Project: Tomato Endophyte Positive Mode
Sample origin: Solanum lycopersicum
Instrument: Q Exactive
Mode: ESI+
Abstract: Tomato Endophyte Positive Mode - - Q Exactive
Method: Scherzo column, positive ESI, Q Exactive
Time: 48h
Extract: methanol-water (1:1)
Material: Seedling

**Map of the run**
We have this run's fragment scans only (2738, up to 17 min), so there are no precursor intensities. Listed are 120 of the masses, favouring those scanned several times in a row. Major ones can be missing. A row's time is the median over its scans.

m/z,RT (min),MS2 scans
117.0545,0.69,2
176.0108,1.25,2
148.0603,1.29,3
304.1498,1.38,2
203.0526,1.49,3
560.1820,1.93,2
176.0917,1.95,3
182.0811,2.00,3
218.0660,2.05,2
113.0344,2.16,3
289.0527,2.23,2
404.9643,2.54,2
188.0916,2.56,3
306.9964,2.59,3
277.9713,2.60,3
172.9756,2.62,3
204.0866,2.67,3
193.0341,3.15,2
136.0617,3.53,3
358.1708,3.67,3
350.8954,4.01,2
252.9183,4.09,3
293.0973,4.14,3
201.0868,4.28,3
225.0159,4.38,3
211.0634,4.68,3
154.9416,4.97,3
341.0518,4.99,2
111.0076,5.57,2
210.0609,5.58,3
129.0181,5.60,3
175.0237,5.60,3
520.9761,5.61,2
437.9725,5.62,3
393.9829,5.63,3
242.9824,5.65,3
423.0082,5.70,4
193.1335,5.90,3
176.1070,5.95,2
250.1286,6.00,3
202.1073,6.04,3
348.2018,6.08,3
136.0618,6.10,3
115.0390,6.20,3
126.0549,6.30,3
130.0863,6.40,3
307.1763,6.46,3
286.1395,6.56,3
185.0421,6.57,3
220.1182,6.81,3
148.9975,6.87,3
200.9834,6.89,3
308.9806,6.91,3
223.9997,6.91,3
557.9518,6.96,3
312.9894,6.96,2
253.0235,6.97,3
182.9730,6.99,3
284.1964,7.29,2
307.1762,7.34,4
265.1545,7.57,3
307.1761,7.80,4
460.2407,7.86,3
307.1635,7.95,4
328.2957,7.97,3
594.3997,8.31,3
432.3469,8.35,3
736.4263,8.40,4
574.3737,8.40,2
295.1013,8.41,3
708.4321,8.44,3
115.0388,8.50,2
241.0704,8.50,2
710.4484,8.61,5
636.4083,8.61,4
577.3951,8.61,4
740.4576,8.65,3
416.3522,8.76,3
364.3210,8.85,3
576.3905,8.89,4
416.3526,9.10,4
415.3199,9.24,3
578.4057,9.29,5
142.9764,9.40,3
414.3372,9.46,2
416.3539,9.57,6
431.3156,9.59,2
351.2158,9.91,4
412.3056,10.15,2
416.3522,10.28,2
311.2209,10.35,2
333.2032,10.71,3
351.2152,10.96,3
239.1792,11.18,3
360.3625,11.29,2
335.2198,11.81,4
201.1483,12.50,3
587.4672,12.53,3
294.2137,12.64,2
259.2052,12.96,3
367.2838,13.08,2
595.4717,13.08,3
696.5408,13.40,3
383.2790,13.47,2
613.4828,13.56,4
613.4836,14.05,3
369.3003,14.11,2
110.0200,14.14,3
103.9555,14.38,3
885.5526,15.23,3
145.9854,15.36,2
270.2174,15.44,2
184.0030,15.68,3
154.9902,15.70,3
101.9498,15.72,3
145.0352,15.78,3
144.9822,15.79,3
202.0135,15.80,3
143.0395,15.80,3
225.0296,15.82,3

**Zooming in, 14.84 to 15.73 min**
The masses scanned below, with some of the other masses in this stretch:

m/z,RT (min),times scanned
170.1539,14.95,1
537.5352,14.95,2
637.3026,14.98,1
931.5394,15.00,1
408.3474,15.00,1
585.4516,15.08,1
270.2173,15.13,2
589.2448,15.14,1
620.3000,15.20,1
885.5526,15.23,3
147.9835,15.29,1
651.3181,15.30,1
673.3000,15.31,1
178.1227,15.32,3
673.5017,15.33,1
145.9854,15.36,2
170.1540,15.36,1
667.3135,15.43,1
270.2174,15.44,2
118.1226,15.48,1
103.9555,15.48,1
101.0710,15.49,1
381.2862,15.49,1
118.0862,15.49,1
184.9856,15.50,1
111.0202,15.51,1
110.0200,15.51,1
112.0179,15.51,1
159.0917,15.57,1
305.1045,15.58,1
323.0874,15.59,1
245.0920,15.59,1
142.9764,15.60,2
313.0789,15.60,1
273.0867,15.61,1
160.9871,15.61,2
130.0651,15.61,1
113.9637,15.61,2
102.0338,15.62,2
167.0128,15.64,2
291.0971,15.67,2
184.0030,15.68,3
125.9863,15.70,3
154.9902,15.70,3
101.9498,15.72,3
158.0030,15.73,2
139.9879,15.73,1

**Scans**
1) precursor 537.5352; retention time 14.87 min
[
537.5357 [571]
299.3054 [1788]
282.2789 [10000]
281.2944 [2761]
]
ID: [M+H]+ of C34H68N2O2; probably N-[2-(hexadecanoylamino)ethyl]hexadecanamide, CCCCCCCCCCCCCCCC(=O)NCCNC(=O)CCCCCCCCCCCCCCC or a near isomer. (p = 0.73). Likely class: Fatty Acyls.
Peaks: 537.5357 = C34H69N2O2+ precursor | 299.3054 = C18H39N2O+ | 282.2789 = C18H36NO+ | 281.2944 = C18H37N2+

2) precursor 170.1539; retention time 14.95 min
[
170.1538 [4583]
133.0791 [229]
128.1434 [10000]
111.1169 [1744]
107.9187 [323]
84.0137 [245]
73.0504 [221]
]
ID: Ion C10H20NO+, likely [M+H]+ of C10H19NO; structure open. (p = 0.88).
Peaks: 170.1538 = C10H20NO+ precursor | 128.1434 = C8H18N+ (loss of C2H2O) | 111.1169 = C8H15+ (loss of C2H5NO)

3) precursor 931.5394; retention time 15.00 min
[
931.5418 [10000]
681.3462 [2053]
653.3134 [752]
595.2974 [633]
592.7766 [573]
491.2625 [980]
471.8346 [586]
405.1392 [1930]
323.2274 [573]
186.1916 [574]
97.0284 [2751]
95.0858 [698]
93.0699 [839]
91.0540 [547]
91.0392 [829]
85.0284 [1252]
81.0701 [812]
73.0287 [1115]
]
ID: Ion formula probably C51H79O15+. (p = 0.55).
Peaks: 931.5418 = C51H79O15+ precursor | 681.3462 = C35H53O13+ | 595.2974 = C27H47O14+ | 491.2625 = C27H39O8+ | 405.1392 = C17H25O11+ | 97.0284 = C5H5O2+ | 95.0858 = C7H11+ | 93.0699 = C7H9+ | 91.0540 = C7H7+ | 91.0392 = C3H7O3+ | 85.0284 = C4H5O2+ | 81.0701 = C6H9+ | 73.0287 = C3H5O2+

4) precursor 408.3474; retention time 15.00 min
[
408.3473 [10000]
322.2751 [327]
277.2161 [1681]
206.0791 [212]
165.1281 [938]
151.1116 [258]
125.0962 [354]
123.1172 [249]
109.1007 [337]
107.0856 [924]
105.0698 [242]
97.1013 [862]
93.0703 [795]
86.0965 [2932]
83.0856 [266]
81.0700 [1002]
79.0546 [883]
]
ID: The ion is C25H46NO3+. (p = 1.00).
Peaks: 408.3473 = C25H46NO3+ precursor | 322.2751 = C20H36NO2+ (loss of C5H10O) | 277.2161 = C18H29O2+ (loss of C7H17NO) | 165.1281 = C11H17O+ | 151.1116 = C10H15O+ | 125.0962 = C8H13O+ | 123.1172 = C9H15+ | 109.1007 = C8H13+ | 107.0856 = C8H11+ | 105.0698 = C8H9+ | 97.1013 = C7H13+ | 93.0703 = C7H9+ | 86.0965 = C5H12N+ | 83.0856 = C6H11+ | 81.0700 = C6H9+ | 79.0546 = C6H7+

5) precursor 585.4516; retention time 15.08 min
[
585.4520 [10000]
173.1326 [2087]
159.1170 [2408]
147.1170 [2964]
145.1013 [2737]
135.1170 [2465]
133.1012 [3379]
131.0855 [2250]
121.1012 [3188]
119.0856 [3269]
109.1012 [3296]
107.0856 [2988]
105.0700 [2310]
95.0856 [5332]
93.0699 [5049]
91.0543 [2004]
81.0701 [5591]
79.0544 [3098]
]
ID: Ion formula probably C37H61O5+.
Peaks: 585.4520 = C37H61O5+ precursor | 173.1326 = C13H17+ | 159.1170 = C12H15+ | 147.1170 = C11H15+ | 145.1013 = C11H13+ | 135.1170 = C10H15+ | 133.1012 = C10H13+ | 131.0855 = C10H11+ | 121.1012 = C9H13+ | 119.0856 = C9H11+ | 109.1012 = C8H13+ | 107.0856 = C8H11+ | 105.0700 = C8H9+ | 95.0856 = C7H11+ | 93.0699 = C7H9+ | 91.0543 = C7H7+ | 81.0701 = C6H9+ | 79.0544 = C6H7+

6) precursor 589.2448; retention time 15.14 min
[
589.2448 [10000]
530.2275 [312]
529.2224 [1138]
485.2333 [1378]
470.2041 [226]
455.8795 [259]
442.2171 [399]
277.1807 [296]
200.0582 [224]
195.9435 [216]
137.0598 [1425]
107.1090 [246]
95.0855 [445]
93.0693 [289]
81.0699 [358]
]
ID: Mass differences fit C2H4O2 to 529.2224. Fragments with one fitting formula: 95.0855 C7H11+, 93.0693 C7H9+, 81.0699 C6H9+. No formula scored well. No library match.

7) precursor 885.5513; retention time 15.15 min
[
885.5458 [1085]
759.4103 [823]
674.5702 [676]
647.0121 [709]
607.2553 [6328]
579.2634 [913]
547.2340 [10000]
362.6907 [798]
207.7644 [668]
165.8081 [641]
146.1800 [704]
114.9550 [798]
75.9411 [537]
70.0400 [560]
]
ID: [M+H]+ of C55H72N4O6; a weak lead is Pheophytin-b, C=Cc1c(C)c2cc3nc(c4c5[nH]c(cc6nc(cc1[nH]2)C(C=O)=C6CC)c(C)c5C(=O)C4C(=O)OC)C(CCC(=O)OCC=C(C)CCCC(C)CCCC(C)CCCC(C)C)C3C or something close to it. (p = 0.62). Likely class: Tetrapyrroles and derivatives.
Peaks: 885.5458 = C55H73N4O6+ precursor | 759.4103 = C46H55N4O6+ (loss of C9H18) | 607.2553 = C35H35N4O6+ | 547.2340 = C33H31N4O4+

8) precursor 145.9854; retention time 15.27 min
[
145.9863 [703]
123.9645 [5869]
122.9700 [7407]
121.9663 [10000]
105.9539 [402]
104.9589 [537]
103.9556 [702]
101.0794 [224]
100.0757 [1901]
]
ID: Likely inorganic or metal-containing ion. (p = 0.80)

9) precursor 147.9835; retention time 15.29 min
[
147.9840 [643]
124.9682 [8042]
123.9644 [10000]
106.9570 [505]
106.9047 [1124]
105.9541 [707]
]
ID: Likely inorganic or metal-containing ion. (p = 0.80)

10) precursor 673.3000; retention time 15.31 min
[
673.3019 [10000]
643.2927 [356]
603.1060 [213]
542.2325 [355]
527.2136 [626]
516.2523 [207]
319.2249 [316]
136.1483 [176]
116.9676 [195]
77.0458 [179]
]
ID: Ion C38H42N4NaO6+, likely [M+Na]+ of C38H42N4O6; structure open. (p = 0.91). Likely class: Tetrapyrroles and derivatives. Another ion of the same compound would help confirm this.
Peaks: 673.3019 = C38H42N4NaO6+ precursor | 527.2136 = C29H32N2NaO6+ (loss of C9H10N2) | 319.2249 = C18H32NaO3+

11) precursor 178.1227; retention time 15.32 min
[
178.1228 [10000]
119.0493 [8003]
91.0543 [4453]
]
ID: The ion is C11H16NO+. (p = 1.00).
Candidates for C11H16NO [M]+, with the chance of each: trimethyl(phenacyl)azanium, C[N+](C)(C)CC(=O)c1ccccc1 (0.28) | (2-formylphenyl)methyl-trimethylazanium, C[N+](C)(C)Cc1ccccc1C=O (0.18) | [(E)-2-(4-hydroxyphenyl)ethenyl]-trimethylazanium, C[N+](C)(C)C=Cc1ccc(O)cc1 (0.13) | trimethyl-(4-methylbenzoyl)azanium, Cc1ccc(C(=O)[N+](C)(C)C)cc1 (0.05) | none of these (0.36)
Peaks: 178.1228 = C11H16NO+ precursor | 119.0493 = C8H7O+ (loss of C3H9N) | 91.0543 = C7H7+ (loss of C4H9NO)

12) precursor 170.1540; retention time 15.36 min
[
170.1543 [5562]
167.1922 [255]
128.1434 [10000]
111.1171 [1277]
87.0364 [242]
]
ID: Ion C10H20NO+, likely [M+H]+ of C10H19NO; structure open. (p = 0.89).
Peaks: 170.1543 = C10H20NO+ precursor | 128.1434 = C8H18N+ (loss of C2H2O) | 111.1171 = C8H15+ (loss of C2H5NO)

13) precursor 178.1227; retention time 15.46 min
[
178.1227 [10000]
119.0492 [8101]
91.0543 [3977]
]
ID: The ion is C11H16NO+. (p = 1.00).
Candidates for C11H16NO [M]+, with the chance of each: trimethyl(phenacyl)azanium, C[N+](C)(C)CC(=O)c1ccccc1 (0.28) | (2-formylphenyl)methyl-trimethylazanium, C[N+](C)(C)Cc1ccccc1C=O (0.18) | [(E)-2-(4-hydroxyphenyl)ethenyl]-trimethylazanium, C[N+](C)(C)C=Cc1ccc(O)cc1 (0.13) | trimethyl-(4-methylbenzoyl)azanium, Cc1ccc(C(=O)[N+](C)(C)C)cc1 (0.05) | none of these (0.36)
Peaks: 178.1227 = C11H16NO+ precursor | 119.0492 = C8H7O+ (loss of C3H9N) | 91.0543 = C7H7+ (loss of C4H9NO)

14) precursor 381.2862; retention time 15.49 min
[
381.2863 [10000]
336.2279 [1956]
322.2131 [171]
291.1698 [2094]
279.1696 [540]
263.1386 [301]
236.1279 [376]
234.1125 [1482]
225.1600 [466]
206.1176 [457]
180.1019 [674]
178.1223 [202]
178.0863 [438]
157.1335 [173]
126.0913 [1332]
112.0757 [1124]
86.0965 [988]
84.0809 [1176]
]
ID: Mass differences fit C2H7N to 336.2279. Fragments with one fitting formula: 157.1335 C8H17N2O+, 126.0913 C7H12NO+, 112.0757 C6H10NO+, 86.0965 C5H12N+, 84.0809 C5H10N+. Ranked ion formulas (unconfirmed): C20H37N4O3+, score 0.09. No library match.

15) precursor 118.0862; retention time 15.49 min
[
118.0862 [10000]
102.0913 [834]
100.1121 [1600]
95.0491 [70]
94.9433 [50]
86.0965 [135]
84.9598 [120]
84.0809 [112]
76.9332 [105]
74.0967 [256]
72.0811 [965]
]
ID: The ion is C5H12NO2+.

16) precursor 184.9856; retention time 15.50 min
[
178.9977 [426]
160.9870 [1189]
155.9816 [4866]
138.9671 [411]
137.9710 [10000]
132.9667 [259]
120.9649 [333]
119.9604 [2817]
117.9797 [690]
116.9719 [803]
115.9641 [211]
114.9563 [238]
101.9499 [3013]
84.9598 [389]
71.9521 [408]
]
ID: Likely inorganic or metal-containing ion. (p = 0.80)

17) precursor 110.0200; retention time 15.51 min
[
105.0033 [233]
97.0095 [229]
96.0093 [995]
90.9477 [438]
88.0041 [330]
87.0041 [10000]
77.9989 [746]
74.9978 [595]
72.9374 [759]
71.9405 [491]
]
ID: Likely inorganic or metal-containing ion. (p = 0.92)

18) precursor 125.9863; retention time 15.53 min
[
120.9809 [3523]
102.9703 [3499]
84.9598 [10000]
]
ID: Likely calcium adduct ion: CaC3H4NO2+. (p = 0.65)

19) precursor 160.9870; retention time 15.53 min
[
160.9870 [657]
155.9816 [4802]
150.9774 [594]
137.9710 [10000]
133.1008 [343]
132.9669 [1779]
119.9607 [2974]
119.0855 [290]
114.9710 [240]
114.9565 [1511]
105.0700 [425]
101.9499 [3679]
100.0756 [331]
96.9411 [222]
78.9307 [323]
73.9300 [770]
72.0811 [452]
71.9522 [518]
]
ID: Likely inorganic or metal-containing ion. (p = 0.80)

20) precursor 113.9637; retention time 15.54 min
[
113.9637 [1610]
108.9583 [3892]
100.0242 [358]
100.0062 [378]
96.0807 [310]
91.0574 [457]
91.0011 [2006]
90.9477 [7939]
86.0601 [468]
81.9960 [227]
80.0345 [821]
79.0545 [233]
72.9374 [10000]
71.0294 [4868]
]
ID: Likely iron adduct ion: FeC2H4NO+. (p = 0.97)

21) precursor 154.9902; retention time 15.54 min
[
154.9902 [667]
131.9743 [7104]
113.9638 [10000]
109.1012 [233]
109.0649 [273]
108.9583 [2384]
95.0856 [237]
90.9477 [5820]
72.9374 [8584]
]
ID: Likely inorganic or metal-containing ion. (p = 0.80)

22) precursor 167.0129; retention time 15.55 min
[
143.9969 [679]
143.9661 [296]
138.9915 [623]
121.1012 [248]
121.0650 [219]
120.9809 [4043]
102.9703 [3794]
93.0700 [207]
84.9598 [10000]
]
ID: Likely inorganic or metal-containing ion. (p = 0.80)

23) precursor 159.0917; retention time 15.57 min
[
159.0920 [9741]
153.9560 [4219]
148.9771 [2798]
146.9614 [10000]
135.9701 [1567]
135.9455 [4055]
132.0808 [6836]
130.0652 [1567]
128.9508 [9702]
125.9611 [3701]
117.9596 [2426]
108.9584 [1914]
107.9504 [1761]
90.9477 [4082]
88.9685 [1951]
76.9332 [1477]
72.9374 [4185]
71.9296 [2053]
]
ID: The ion is C10H11N2+. Much of the strong signal is not assigned to this ion.

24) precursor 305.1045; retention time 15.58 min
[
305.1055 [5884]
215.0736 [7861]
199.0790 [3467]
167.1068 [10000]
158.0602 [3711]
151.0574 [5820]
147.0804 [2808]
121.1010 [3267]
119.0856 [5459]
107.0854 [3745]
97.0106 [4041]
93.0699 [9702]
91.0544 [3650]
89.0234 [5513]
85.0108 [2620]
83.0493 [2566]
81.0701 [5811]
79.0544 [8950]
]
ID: Ranked ion formulas (unconfirmed): C13H21O6S+, score 0.79. Top candidate: [M+H]+ of C13H20O6S. Assuming C13H21O6S+: fragments: 215.0736 C10H15O3S+, 199.0790 C10H15O2S+, 167.1068 C10H15O2+, 151.0574 C9H11S+, 147.0804 C10H11O+, 121.1010 C9H13+, 119.0856 C9H11+, 107.0854 C8H11+, 97.0106 C5H5S+, 93.0699 C7H9+, 91.0544 C7H7+, 89.0234 C3H5O3+, 85.0108 C4H5S+, 83.0493 C5H7O+, 81.0701 C6H9+, 79.0544 C6H7+. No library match.

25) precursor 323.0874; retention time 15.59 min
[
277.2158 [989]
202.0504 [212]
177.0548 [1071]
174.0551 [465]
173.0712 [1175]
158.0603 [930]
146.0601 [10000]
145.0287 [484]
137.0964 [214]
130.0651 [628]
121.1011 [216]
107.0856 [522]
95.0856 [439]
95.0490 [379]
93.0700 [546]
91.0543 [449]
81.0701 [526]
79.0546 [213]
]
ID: Ranked ion formulas (unconfirmed): C14H15N2O7+, score 0.68. Top candidate: [M+H]+ of C14H14N2O7. Assuming C14H15N2O7+: peaks explained: 177.0548 C10H9O3+, 174.0551 C10H8NO2+, 173.0712 C10H9N2O+, 158.0603 C10H8NO+, 146.0601 C9H8NO+, 145.0287 C9H5O2+, 130.0651 C9H8N+, 107.0856 C8H11+, 95.0856 C7H11+, 93.0700 C7H9+, 91.0543 C7H7+, 81.0701 C6H9+. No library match.

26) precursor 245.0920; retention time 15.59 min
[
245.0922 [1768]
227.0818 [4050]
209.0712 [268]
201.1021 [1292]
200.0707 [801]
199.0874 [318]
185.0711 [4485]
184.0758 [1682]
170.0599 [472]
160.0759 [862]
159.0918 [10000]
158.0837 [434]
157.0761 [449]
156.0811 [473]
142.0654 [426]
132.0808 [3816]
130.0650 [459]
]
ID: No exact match. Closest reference: N-Acetyltryptophan, CC(O)=NC(Cc1c[nH]c2ccccc12)C(=O)O ([M+H-H2O]+ 229.0972), shifted by +15.9949 (+O). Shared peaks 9, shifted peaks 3. That gives C13H13N2O3+. The formula is firmer than the structure.
Peaks: 245.0922 = C13H13N2O3+ precursor | 227.0818 = C13H11N2O2+ (loss of H2O) | 201.1021 = C12H13N2O+ (loss of CO2) | 200.0707 = C12H10NO2+ (loss of CH3NO) | 199.0874 = C12H11N2O+ (loss of CH2O2) | 185.0711 = C11H9N2O+ (loss of C2H4O2) | 184.0758 = C12H10NO+ (loss of CH3NO2) | 170.0599 = C11H8NO+ (loss of C2H5NO2) | 159.0918 = C10H11N2+ (loss of C3H2O3) | 142.0654 = C10H8N+ (loss of C3H5NO3) | 132.0808 = C9H10N+ (loss of C4H3NO3) | 130.0650 = C9H8N+ (loss of C4H5NO3)

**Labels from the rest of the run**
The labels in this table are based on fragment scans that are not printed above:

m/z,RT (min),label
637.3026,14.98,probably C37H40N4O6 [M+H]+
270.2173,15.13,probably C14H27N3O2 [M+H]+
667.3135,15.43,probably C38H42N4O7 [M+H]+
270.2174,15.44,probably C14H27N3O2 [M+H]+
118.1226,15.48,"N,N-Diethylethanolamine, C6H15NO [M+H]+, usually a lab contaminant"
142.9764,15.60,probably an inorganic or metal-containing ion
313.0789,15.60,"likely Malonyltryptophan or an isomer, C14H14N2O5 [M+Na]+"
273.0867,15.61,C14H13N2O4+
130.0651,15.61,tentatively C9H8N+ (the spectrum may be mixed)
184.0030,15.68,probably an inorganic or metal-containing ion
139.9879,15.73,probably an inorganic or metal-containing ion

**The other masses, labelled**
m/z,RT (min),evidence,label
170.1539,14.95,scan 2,probably C10H19NO [M+H]+
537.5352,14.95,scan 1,"likely N-[2-(hexadecanoylamino)ethyl]hexadecanamide or an isomer, C34H68N2O2 [M+H]+, usually a lab contaminant"
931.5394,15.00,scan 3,tentatively C51H79O15+
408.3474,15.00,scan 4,C25H46NO3+
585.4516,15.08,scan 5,tentatively C37H61O5+
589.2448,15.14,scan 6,unknown
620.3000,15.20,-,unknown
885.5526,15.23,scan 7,"tentatively Pheophytin-b or an isomer, C55H72N4O6 [M+H]+"
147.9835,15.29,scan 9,probably an inorganic or metal-containing ion
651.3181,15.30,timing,probably [M+H]+ of the molecule that gives 673.3000 (C38H42N4O6)
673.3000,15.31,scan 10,probably C38H42N4O6 [M+Na]+
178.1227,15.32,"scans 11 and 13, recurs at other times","C11H16NO+ (perhaps background, or a peak's tail)"
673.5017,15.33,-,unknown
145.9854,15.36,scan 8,probably an inorganic or metal-containing ion
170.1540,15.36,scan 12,probably C10H19NO [M+H]+
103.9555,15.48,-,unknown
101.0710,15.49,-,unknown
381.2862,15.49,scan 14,unknown
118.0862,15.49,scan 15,probably C5H12NO2+
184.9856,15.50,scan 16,probably an inorganic or metal-containing ion
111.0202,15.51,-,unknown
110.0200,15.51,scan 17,probably an inorganic or metal-containing ion
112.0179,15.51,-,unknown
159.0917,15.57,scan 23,probably C10H11N2+ (the spectrum may be mixed)
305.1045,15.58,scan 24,unknown
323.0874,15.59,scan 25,unknown
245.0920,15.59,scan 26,C13H13N2O3+
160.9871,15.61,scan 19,probably an inorganic or metal-containing ion
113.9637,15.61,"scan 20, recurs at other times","probably an iron adduct ion (perhaps background, or a peak's tail)"
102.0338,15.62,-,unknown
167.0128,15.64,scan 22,probably an inorganic or metal-containing ion
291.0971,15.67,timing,probably [M+H]+ of the molecule that gives 313.0789 (likely Malonyltryptophan or an isomer)
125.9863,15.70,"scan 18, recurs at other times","probably a calcium adduct ion (perhaps background, or a peak's tail)"
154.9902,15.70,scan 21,probably an inorganic or metal-containing ion
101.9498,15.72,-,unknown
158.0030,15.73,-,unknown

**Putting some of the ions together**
- At 15.31 min, 2 masses probably come from one molecule, C38H42N4O6: 673.3000 [M+Na]+ and 651.3181 [M+H]+.
- At 15.60 min, 2 masses probably come from one molecule, likely Malonyltryptophan or an isomer (C14H14N2O5): 313.0789 [M+Na]+ and 291.0971 [M+H]+.